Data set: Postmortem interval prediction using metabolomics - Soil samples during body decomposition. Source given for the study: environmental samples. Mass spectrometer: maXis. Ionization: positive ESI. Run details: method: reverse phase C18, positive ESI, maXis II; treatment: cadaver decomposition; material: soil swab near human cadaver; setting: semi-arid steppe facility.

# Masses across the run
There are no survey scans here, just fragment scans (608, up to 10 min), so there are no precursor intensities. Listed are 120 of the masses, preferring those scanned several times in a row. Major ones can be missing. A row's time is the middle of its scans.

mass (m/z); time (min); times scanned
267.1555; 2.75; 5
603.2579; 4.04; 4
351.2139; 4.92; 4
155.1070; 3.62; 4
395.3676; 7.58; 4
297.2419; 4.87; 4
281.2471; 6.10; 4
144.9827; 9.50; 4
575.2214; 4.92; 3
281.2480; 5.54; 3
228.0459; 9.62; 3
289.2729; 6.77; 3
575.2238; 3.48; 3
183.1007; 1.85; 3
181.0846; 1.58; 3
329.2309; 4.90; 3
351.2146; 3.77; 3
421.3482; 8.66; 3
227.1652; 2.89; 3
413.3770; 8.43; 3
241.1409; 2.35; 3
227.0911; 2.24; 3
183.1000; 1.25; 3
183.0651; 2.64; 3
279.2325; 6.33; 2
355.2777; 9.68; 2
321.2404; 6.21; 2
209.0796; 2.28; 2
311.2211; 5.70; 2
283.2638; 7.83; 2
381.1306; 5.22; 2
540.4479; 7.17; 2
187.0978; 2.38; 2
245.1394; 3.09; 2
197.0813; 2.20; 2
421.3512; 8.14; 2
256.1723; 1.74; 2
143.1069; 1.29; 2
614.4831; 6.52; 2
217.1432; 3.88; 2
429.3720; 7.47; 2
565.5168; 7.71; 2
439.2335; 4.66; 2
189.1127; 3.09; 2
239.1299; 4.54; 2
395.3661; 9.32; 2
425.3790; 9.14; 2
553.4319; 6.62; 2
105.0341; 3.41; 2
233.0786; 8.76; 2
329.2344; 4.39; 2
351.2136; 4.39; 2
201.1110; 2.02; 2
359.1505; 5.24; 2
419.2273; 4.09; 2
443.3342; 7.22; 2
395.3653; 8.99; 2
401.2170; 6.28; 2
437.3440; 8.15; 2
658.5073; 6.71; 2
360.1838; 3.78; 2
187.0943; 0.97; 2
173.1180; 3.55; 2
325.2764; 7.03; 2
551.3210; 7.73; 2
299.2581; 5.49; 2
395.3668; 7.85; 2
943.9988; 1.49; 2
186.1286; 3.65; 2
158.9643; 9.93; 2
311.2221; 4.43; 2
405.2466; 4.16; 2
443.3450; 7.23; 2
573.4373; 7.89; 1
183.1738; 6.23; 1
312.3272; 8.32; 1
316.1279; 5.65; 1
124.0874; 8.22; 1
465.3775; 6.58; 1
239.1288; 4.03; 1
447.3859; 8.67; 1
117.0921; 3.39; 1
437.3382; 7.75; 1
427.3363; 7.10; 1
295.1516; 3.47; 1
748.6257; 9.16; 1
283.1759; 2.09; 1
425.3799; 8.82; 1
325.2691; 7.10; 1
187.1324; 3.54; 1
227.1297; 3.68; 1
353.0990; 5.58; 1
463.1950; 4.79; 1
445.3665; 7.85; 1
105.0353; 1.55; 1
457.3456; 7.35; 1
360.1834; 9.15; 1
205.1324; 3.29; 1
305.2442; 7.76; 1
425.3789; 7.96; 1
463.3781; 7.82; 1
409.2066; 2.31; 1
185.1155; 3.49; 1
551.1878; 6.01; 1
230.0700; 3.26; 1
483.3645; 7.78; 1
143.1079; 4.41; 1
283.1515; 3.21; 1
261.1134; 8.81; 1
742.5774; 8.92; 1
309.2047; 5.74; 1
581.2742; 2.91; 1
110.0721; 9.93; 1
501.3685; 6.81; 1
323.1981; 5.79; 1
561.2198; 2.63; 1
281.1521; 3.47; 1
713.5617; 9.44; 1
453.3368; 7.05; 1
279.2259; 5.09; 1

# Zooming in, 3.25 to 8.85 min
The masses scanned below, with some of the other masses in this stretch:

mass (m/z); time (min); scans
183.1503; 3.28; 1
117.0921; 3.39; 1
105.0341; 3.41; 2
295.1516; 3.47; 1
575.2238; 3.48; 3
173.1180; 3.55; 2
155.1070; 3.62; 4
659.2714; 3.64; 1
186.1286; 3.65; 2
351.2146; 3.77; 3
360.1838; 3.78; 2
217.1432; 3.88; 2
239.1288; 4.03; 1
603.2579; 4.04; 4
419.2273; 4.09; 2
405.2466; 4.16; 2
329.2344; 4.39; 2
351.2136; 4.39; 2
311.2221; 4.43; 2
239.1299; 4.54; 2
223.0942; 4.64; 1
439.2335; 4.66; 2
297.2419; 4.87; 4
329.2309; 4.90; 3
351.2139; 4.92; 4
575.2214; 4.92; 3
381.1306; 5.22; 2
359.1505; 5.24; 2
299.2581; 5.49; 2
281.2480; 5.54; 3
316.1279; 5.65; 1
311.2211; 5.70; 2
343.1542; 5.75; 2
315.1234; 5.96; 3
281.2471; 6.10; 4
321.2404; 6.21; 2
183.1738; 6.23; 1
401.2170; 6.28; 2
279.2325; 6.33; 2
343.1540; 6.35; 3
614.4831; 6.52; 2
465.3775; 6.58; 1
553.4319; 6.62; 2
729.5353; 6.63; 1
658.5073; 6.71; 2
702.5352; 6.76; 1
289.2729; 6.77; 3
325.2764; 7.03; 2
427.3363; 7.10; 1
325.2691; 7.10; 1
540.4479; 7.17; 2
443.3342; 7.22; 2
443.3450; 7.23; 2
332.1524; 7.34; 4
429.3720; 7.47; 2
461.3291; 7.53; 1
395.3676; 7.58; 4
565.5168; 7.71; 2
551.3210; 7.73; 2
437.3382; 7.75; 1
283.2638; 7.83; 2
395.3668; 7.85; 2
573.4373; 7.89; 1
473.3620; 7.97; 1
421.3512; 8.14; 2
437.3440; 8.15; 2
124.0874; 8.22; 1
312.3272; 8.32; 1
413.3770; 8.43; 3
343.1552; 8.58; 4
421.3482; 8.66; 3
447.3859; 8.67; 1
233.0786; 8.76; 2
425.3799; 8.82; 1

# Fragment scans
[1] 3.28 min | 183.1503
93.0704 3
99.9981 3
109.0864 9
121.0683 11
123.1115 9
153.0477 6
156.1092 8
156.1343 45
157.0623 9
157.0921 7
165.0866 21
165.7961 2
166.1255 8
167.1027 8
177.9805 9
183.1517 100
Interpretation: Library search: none. No confident formula. Mass differences fit NH3 to 166.1255. By mass alone: 93.0704 C7H9+.

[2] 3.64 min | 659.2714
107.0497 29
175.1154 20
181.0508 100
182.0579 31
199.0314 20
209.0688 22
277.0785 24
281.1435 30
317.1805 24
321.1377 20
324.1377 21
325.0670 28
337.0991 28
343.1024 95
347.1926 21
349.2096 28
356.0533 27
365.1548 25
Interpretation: Likely formula C34H42O13 ([M+H]+, ion C34H43O13+). A better scan would help confirm this. Estimated probability 0.81.
Candidates for C34H42O13 [M+H]+, with the chance of each:
  0.14 COc1cc(C(=O)OCC2OC(OC(CCc3ccc(O)cc3)CC(O)CCc3ccc(O)cc3)C(O)C(O)C2O)cc(OC)c1O (in silico)
  0.86 not listed

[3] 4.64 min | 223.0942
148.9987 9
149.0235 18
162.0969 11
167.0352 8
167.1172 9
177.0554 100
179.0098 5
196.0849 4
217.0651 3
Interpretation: Fragments: 177.0554 C10H9O3+, 167.0352 C8H7O4+, 149.0235 C8H5O3+. [M+H]+ of C12H14O4, probably Diethyl phthalate, CCOC(=O)c1ccccc1C(=O)OCC. Estimated probability 0.73.
Candidates for C12H14O4 [M+H]+, with the chance of each:
  0.73 Diethyl phthalate, CCOC(=O)c1ccccc1C(=O)OCC
  0.06 3,3-diethoxy-2-benzofuran-1-one, CCOC1(OCC)OC(=O)c2ccccc21
  0.21 not listed

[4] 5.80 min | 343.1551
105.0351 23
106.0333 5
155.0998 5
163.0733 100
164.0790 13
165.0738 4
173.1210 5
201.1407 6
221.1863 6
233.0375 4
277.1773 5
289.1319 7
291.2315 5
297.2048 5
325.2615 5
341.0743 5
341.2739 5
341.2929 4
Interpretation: Best ion formula, uncertain: C20H23O5+. A better scan would help confirm this. Some main peaks are unassigned, so the spectrum may be mixed.

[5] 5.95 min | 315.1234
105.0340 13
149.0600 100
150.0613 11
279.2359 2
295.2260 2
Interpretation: Peaks explained: 149.0600 C9H9O2+, 105.0340 C7H5O+. [M+H]+ of C18H18O5, probably Diethylene glycol dibenzoate, O=C(OCCOCCOC(=O)c1ccccc1)c1ccccc1. Estimated probability 0.87.
Candidates for C18H18O5 [M+H]+, with the chance of each:
  0.87 Diethylene glycol dibenzoate, O=C(OCCOCCOC(=O)c1ccccc1)c1ccccc1
  0.13 not listed

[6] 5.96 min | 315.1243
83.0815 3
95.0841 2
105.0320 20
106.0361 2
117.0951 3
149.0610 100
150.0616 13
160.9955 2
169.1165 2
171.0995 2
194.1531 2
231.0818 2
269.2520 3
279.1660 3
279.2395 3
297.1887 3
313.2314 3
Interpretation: Peaks explained: 149.0610 C9H9O2+, 105.0320 C7H5O+. [M+H]+ of C18H18O5, probably Diethylene glycol dibenzoate, O=C(OCCOCCOC(=O)c1ccccc1)c1ccccc1. Estimated probability 0.86.
Candidates for C18H18O5 [M+H]+, with the chance of each:
  0.86 Diethylene glycol dibenzoate, O=C(OCCOCCOC(=O)c1ccccc1)c1ccccc1
  0.14 not listed

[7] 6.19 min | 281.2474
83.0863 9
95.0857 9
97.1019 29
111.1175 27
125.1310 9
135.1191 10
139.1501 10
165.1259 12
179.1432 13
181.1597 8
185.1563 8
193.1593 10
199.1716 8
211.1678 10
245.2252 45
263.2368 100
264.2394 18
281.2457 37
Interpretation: Assigned product ions: 263.2368 C18H31O+, 245.2252 C18H29+, 179.1432 C12H19O+, 165.1259 C11H17O+, 111.1175 C8H15+, 97.1019 C7H13+. Likely formula C18H32O2 ([M+H]+, ion C18H33O2+). Estimated probability 0.83. Class: Fatty Acyls.

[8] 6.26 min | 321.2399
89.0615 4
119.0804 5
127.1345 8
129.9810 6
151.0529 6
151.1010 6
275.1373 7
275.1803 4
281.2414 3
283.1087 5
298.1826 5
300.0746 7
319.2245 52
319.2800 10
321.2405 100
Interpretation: Best ion formula, uncertain: C20H33O3+. May be an in-source fragment.

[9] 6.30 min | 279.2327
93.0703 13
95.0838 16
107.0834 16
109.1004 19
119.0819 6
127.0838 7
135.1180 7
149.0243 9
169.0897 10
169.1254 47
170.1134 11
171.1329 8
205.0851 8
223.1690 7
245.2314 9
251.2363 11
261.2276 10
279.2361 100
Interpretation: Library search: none. No confident formula. Mass differences fit CO to 251.2363, C4H8 to 223.1690. By mass alone: 135.1180 C10H15+.

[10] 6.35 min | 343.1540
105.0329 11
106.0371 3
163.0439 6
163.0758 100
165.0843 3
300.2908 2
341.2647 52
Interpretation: [M+H]+ of C20H22O5, probably Di(propylene glycol) dibenzoate, CC(COCC(C)OC(=O)c1ccccc1)OC(=O)c1ccccc1. A better scan would help confirm this. Estimated probability 0.77.
Candidates for C20H22O5 [M+H]+, with the chance of each:
  0.77 Di(propylene glycol) dibenzoate, CC(COCC(C)OC(=O)c1ccccc1)OC(=O)c1ccccc1
  0.05 2-(2-benzoyloxypropoxy)propyl benzoate, CC(COC(=O)c1ccccc1)OCC(C)OC(=O)c1ccccc1
  0.18 not listed

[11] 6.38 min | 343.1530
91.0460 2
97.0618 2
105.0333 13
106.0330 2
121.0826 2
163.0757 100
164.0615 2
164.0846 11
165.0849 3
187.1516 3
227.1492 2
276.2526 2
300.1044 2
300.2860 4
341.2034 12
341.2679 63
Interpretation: Peaks explained: 163.0757 C10H11O2+, 105.0333 C7H5O+. Tentatively Di(propylene glycol) dibenzoate, CC(COCC(C)OC(=O)c1ccccc1)OC(=O)c1ccccc1 (C20H22O5, [M+H]+). Estimated probability 0.60.
Candidates for C20H22O5 [M+H]+, with the chance of each:
  0.60 Di(propylene glycol) dibenzoate, CC(COCC(C)OC(=O)c1ccccc1)OC(=O)c1ccccc1
  0.05 2-(2-benzoyloxypropoxy)propyl benzoate, CC(COC(=O)c1ccccc1)OCC(C)OC(=O)c1ccccc1
  0.03 3-(2-benzoyloxypropoxy)propyl benzoate, CC(COCCCOC(=O)c1ccccc1)OC(=O)c1ccccc1
  0.32 not listed

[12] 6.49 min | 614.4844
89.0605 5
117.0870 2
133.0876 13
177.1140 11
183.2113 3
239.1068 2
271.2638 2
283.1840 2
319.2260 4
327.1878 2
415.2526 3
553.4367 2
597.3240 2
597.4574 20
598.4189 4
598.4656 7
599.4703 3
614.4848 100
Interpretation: Assigned product ions: 597.4574 C31H65O10+, 319.2260 C20H31O3+, 133.0876 C6H13O3+, 89.0605 C4H9O2+. Best ion formula, uncertain: C31H68NO10+. Estimated probability 0.50.

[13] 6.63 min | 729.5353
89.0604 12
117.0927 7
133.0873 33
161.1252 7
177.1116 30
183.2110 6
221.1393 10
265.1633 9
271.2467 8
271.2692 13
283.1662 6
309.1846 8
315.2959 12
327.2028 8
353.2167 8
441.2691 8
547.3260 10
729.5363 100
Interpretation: Fragment formulas: 177.1116 C8H17O4+, 133.0873 C6H13O3+. Best ion formula, uncertain: C37H77O13+. Estimated probability 0.65.
Candidates for C37H76O13 [M+H]+, with the chance of each:
  0.15 CCCCCCCCCCCCCOCCOCCOCCOCCOCCOCCOCCOCCOCCOCCOCCOCCO
  0.05 CC(C)CCCCCCCCCCOCCOCCOCCOCCOCCOCCOCCOCCOCCOCCOCCOCCO
  0.05 CCCCCCCC(CCCCC)OCCOCCOCCOCCOCCOCCOCCOCCOCCOCCOCCOCCO
  0.75 not listed

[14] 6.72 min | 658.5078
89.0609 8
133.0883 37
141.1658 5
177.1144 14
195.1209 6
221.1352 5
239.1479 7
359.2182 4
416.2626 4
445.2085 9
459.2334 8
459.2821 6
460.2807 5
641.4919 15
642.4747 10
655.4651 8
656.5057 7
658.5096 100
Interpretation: Peaks explained: 642.4747 C32H68NO11+, 89.0609 C4H9O2+. Best ion formula, uncertain: C33H72NO11+. Estimated probability 0.75.

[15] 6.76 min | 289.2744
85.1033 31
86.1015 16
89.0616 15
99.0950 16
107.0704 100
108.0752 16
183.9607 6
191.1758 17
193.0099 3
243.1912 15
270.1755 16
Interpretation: The ion is C17H37O3+. A better scan would help confirm this.

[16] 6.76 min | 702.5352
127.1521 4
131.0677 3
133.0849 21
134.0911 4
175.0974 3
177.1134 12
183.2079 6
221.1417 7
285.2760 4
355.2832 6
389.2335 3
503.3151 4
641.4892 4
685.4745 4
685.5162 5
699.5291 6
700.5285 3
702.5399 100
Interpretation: Assigned product ions: 685.5162 C35H73O12+, 355.2832 C21H39O4+, 177.1134 C8H17O4+, 133.0849 C6H13O3+. Best ion formula, uncertain: C35H76NO12+. Estimated probability 0.65.

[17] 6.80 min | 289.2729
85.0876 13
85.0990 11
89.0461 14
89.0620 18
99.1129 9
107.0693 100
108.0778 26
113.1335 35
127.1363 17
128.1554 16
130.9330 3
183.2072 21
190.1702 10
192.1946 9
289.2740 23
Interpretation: Likely formula C17H36O3 ([M+H]+, ion C17H37O3+). A better scan would help confirm this. Estimated probability 0.89.
Candidates for C17H36O3 [M+H]+, with the chance of each:
  0.10 2-(2-tridecoxyethoxy)ethanol, CCCCCCCCCCCCCOCCOCCO
  0.90 not listed

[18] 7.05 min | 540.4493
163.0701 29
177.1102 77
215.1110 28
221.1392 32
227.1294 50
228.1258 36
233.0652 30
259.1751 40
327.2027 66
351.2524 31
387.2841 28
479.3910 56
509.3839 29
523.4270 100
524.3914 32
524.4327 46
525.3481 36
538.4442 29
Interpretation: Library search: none. No confident formula. Mass differences fit NH3 to 523.4270.

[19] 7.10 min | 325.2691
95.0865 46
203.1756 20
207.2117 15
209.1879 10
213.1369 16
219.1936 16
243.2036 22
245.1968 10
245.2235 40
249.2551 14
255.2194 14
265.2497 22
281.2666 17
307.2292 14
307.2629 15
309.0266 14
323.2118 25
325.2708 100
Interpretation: Best ion formula, uncertain: C20H37O3+. A better scan would help confirm this. Estimated probability 0.68.
Candidates for C20H36O3 [M+H]+, with the chance of each:
  0.27 CC(CCC1C(C)(O)CCC2C(C)(C)CCCC21C)CC(=O)O
  0.73 not listed

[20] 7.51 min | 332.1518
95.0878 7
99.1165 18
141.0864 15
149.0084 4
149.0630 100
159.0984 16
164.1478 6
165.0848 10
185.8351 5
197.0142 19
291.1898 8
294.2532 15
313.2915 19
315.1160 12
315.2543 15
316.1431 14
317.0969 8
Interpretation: The ion is C18H22NO5+. A better scan would help confirm this. Some main peaks are unassigned, so the spectrum may be mixed.

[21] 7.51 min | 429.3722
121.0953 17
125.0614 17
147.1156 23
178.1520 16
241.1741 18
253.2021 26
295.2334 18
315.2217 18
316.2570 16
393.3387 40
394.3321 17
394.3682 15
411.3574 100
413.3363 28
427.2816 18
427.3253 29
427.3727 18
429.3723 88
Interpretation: Best ion formula, uncertain: C29H49O2+. Some main peaks are unassigned, so the spectrum may be mixed.

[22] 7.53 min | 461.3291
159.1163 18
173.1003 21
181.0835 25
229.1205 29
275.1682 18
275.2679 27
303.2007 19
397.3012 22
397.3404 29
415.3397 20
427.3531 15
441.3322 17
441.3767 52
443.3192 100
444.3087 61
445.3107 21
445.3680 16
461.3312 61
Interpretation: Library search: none. No confident formula. Mass differences fit H2O to 443.3192.

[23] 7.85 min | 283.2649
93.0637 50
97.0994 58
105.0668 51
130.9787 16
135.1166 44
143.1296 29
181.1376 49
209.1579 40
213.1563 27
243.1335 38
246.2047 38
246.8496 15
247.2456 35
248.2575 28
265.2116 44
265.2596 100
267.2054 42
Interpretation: Best ion formula, uncertain: C18H35O2+. A better scan would help confirm this. Some main peaks are unassigned, so the spectrum may be mixed.

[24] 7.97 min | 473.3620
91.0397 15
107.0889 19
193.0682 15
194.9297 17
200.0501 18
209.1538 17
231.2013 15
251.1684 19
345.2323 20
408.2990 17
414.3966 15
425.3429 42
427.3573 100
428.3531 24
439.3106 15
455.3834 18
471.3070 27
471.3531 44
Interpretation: Peaks explained: 427.3573 C29H47O2+, 425.3429 C29H45O2+. The ion is C30H49O4+. Some main peaks are unassigned, so the spectrum may be mixed.

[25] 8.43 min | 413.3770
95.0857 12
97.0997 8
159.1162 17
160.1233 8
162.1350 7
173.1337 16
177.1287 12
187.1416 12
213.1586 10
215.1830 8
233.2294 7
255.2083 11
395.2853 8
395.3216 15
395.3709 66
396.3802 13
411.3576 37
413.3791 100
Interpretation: Fragment formulas: 395.3709 C29H47+, 159.1162 C12H15+. Best ion formula, uncertain: C29H49O+. Estimated probability 0.88.

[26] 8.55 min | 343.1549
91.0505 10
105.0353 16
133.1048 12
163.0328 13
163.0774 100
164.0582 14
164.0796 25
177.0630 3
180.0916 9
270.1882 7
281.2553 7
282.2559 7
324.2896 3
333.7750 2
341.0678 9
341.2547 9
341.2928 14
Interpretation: Best ion formula, uncertain: C20H23O5+. A better scan would help confirm this. Some main peaks are unassigned, so the spectrum may be mixed.

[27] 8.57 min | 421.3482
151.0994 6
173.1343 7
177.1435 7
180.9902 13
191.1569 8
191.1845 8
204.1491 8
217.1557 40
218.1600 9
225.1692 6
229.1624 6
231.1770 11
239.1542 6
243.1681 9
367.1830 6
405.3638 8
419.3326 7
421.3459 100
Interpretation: Best ion formula, uncertain: C30H45O+. A better scan would help confirm this.

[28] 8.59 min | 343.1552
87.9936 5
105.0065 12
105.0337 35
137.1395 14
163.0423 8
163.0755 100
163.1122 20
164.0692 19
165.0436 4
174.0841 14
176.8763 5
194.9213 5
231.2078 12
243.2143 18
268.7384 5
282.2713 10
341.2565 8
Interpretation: Fragment formulas: 163.1122 C11H15O+, 163.0755 C10H11O2+, 105.0337 C7H5O+. Tentatively Di(propylene glycol) dibenzoate, CC(COCC(C)OC(=O)c1ccccc1)OC(=O)c1ccccc1 (C20H22O5, [M+H]+). Estimated probability 0.68.
Candidates for C20H22O5 [M+H]+, with the chance of each:
  0.68 Di(propylene glycol) dibenzoate, CC(COCC(C)OC(=O)c1ccccc1)OC(=O)c1ccccc1
  0.04 3-(3-benzoyloxypropoxy)propyl benzoate, O=C(OCCCOCCCOC(=O)c1ccccc1)c1ccccc1
  0.03 2-(2-benzoyloxypropoxy)propyl benzoate, CC(COC(=O)c1ccccc1)OCC(C)OC(=O)c1ccccc1
  0.25 not listed

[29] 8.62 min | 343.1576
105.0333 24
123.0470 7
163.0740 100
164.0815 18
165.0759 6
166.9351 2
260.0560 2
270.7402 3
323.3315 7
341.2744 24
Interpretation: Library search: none. Ranked ion formulas (unconfirmed): C18H23N4OS+, score 0.19.

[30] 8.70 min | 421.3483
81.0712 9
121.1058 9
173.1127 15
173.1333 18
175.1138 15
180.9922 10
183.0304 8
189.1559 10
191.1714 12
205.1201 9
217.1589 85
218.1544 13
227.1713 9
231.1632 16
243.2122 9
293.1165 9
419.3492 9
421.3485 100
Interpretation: Best ion formula, uncertain: C30H45O+. A better scan would help confirm this.

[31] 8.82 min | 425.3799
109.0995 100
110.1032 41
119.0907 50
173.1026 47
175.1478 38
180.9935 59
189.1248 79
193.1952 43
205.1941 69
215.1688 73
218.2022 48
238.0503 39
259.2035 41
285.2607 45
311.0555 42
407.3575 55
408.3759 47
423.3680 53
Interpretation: Best ion formula, uncertain: C30H49O+. A better scan would help confirm this. Some main peaks are unassigned, so the spectrum may be mixed.

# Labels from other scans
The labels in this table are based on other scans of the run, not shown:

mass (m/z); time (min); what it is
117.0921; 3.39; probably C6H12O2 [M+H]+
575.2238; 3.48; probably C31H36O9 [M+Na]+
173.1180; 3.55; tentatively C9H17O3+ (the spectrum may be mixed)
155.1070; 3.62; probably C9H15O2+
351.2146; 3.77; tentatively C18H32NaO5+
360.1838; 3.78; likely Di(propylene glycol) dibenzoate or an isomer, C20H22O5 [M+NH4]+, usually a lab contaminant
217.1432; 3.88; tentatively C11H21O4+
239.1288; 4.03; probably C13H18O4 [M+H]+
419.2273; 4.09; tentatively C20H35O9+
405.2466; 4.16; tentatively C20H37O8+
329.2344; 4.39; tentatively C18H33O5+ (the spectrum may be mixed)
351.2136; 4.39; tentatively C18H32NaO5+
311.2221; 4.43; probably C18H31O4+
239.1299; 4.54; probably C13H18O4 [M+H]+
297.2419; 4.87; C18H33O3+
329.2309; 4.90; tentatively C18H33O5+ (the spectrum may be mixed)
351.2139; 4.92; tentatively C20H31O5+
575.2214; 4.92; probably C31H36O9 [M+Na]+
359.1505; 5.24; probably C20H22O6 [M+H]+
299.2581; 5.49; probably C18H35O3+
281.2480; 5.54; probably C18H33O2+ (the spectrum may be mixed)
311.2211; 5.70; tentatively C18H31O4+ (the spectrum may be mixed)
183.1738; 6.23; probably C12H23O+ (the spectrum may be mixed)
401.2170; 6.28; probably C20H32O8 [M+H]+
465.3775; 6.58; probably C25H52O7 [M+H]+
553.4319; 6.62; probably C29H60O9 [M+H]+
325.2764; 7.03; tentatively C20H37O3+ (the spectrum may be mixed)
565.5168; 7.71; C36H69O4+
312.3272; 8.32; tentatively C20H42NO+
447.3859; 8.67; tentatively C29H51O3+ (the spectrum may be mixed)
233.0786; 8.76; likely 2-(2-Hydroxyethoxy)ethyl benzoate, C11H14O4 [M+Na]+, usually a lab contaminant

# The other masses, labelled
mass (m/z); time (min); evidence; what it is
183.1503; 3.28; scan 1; unassigned
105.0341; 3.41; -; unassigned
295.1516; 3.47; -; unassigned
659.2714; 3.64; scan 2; probably C34H42O13 [M+H]+
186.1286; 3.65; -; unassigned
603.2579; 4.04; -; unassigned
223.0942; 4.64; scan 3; likely Diethyl phthalate, C12H14O4 [M+H]+, usually a lab contaminant
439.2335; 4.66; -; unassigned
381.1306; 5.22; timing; probably [M+Na]+ of the molecule that gives 359.1505 (C20H22O6)
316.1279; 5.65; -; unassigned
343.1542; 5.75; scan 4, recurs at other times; tentatively C20H23O5+ (the spectrum may be mixed) (perhaps background, or a peak's tail)
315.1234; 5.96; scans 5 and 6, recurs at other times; likely Diethylene glycol dibenzoate, C18H18O5 [M+H]+, usually a lab contaminant (perhaps background, or a peak's tail)
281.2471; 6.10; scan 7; probably C18H32O2 [M+H]+
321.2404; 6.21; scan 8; tentatively C20H33O3+
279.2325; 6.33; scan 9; unassigned
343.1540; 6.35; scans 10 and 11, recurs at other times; likely Di(propylene glycol) dibenzoate, C20H22O5 [M+H]+, usually a lab contaminant (perhaps background, or a peak's tail)
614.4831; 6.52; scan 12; tentatively C31H68NO10+
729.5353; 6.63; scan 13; tentatively C37H77O13+
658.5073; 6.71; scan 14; tentatively C33H72NO11+
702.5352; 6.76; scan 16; tentatively C35H76NO12+
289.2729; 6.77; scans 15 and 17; probably C17H36O3 [M+H]+
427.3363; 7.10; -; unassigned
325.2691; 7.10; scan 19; tentatively C20H37O3+
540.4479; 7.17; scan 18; unassigned
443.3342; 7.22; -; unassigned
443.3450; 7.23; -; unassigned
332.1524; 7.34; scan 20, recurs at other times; probably C18H22NO5+ (the spectrum may be mixed) (perhaps background, or a peak's tail)
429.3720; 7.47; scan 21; tentatively C29H49O2+ (the spectrum may be mixed)
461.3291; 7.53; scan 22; unassigned
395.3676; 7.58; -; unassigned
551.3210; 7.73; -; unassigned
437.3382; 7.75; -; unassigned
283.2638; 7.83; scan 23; tentatively C18H35O2+ (the spectrum may be mixed)
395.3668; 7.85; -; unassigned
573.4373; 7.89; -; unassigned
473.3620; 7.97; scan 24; probably C30H49O4+ (the spectrum may be mixed)
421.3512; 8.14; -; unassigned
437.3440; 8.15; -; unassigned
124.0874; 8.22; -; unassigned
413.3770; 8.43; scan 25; tentatively C29H49O+
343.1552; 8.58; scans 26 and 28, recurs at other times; tentatively Di(propylene glycol) dibenzoate, C20H22O5 [M+H]+, usually a lab contaminant (perhaps background, or a peak's tail)
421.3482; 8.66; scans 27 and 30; tentatively C30H45O+
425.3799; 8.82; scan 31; tentatively C30H49O+ (the spectrum may be mixed)

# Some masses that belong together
- At 5.24 min, 2 masses probably come from one molecule, C20H22O6: 359.1505 [M+H]+ and 381.1306 [M+Na]+.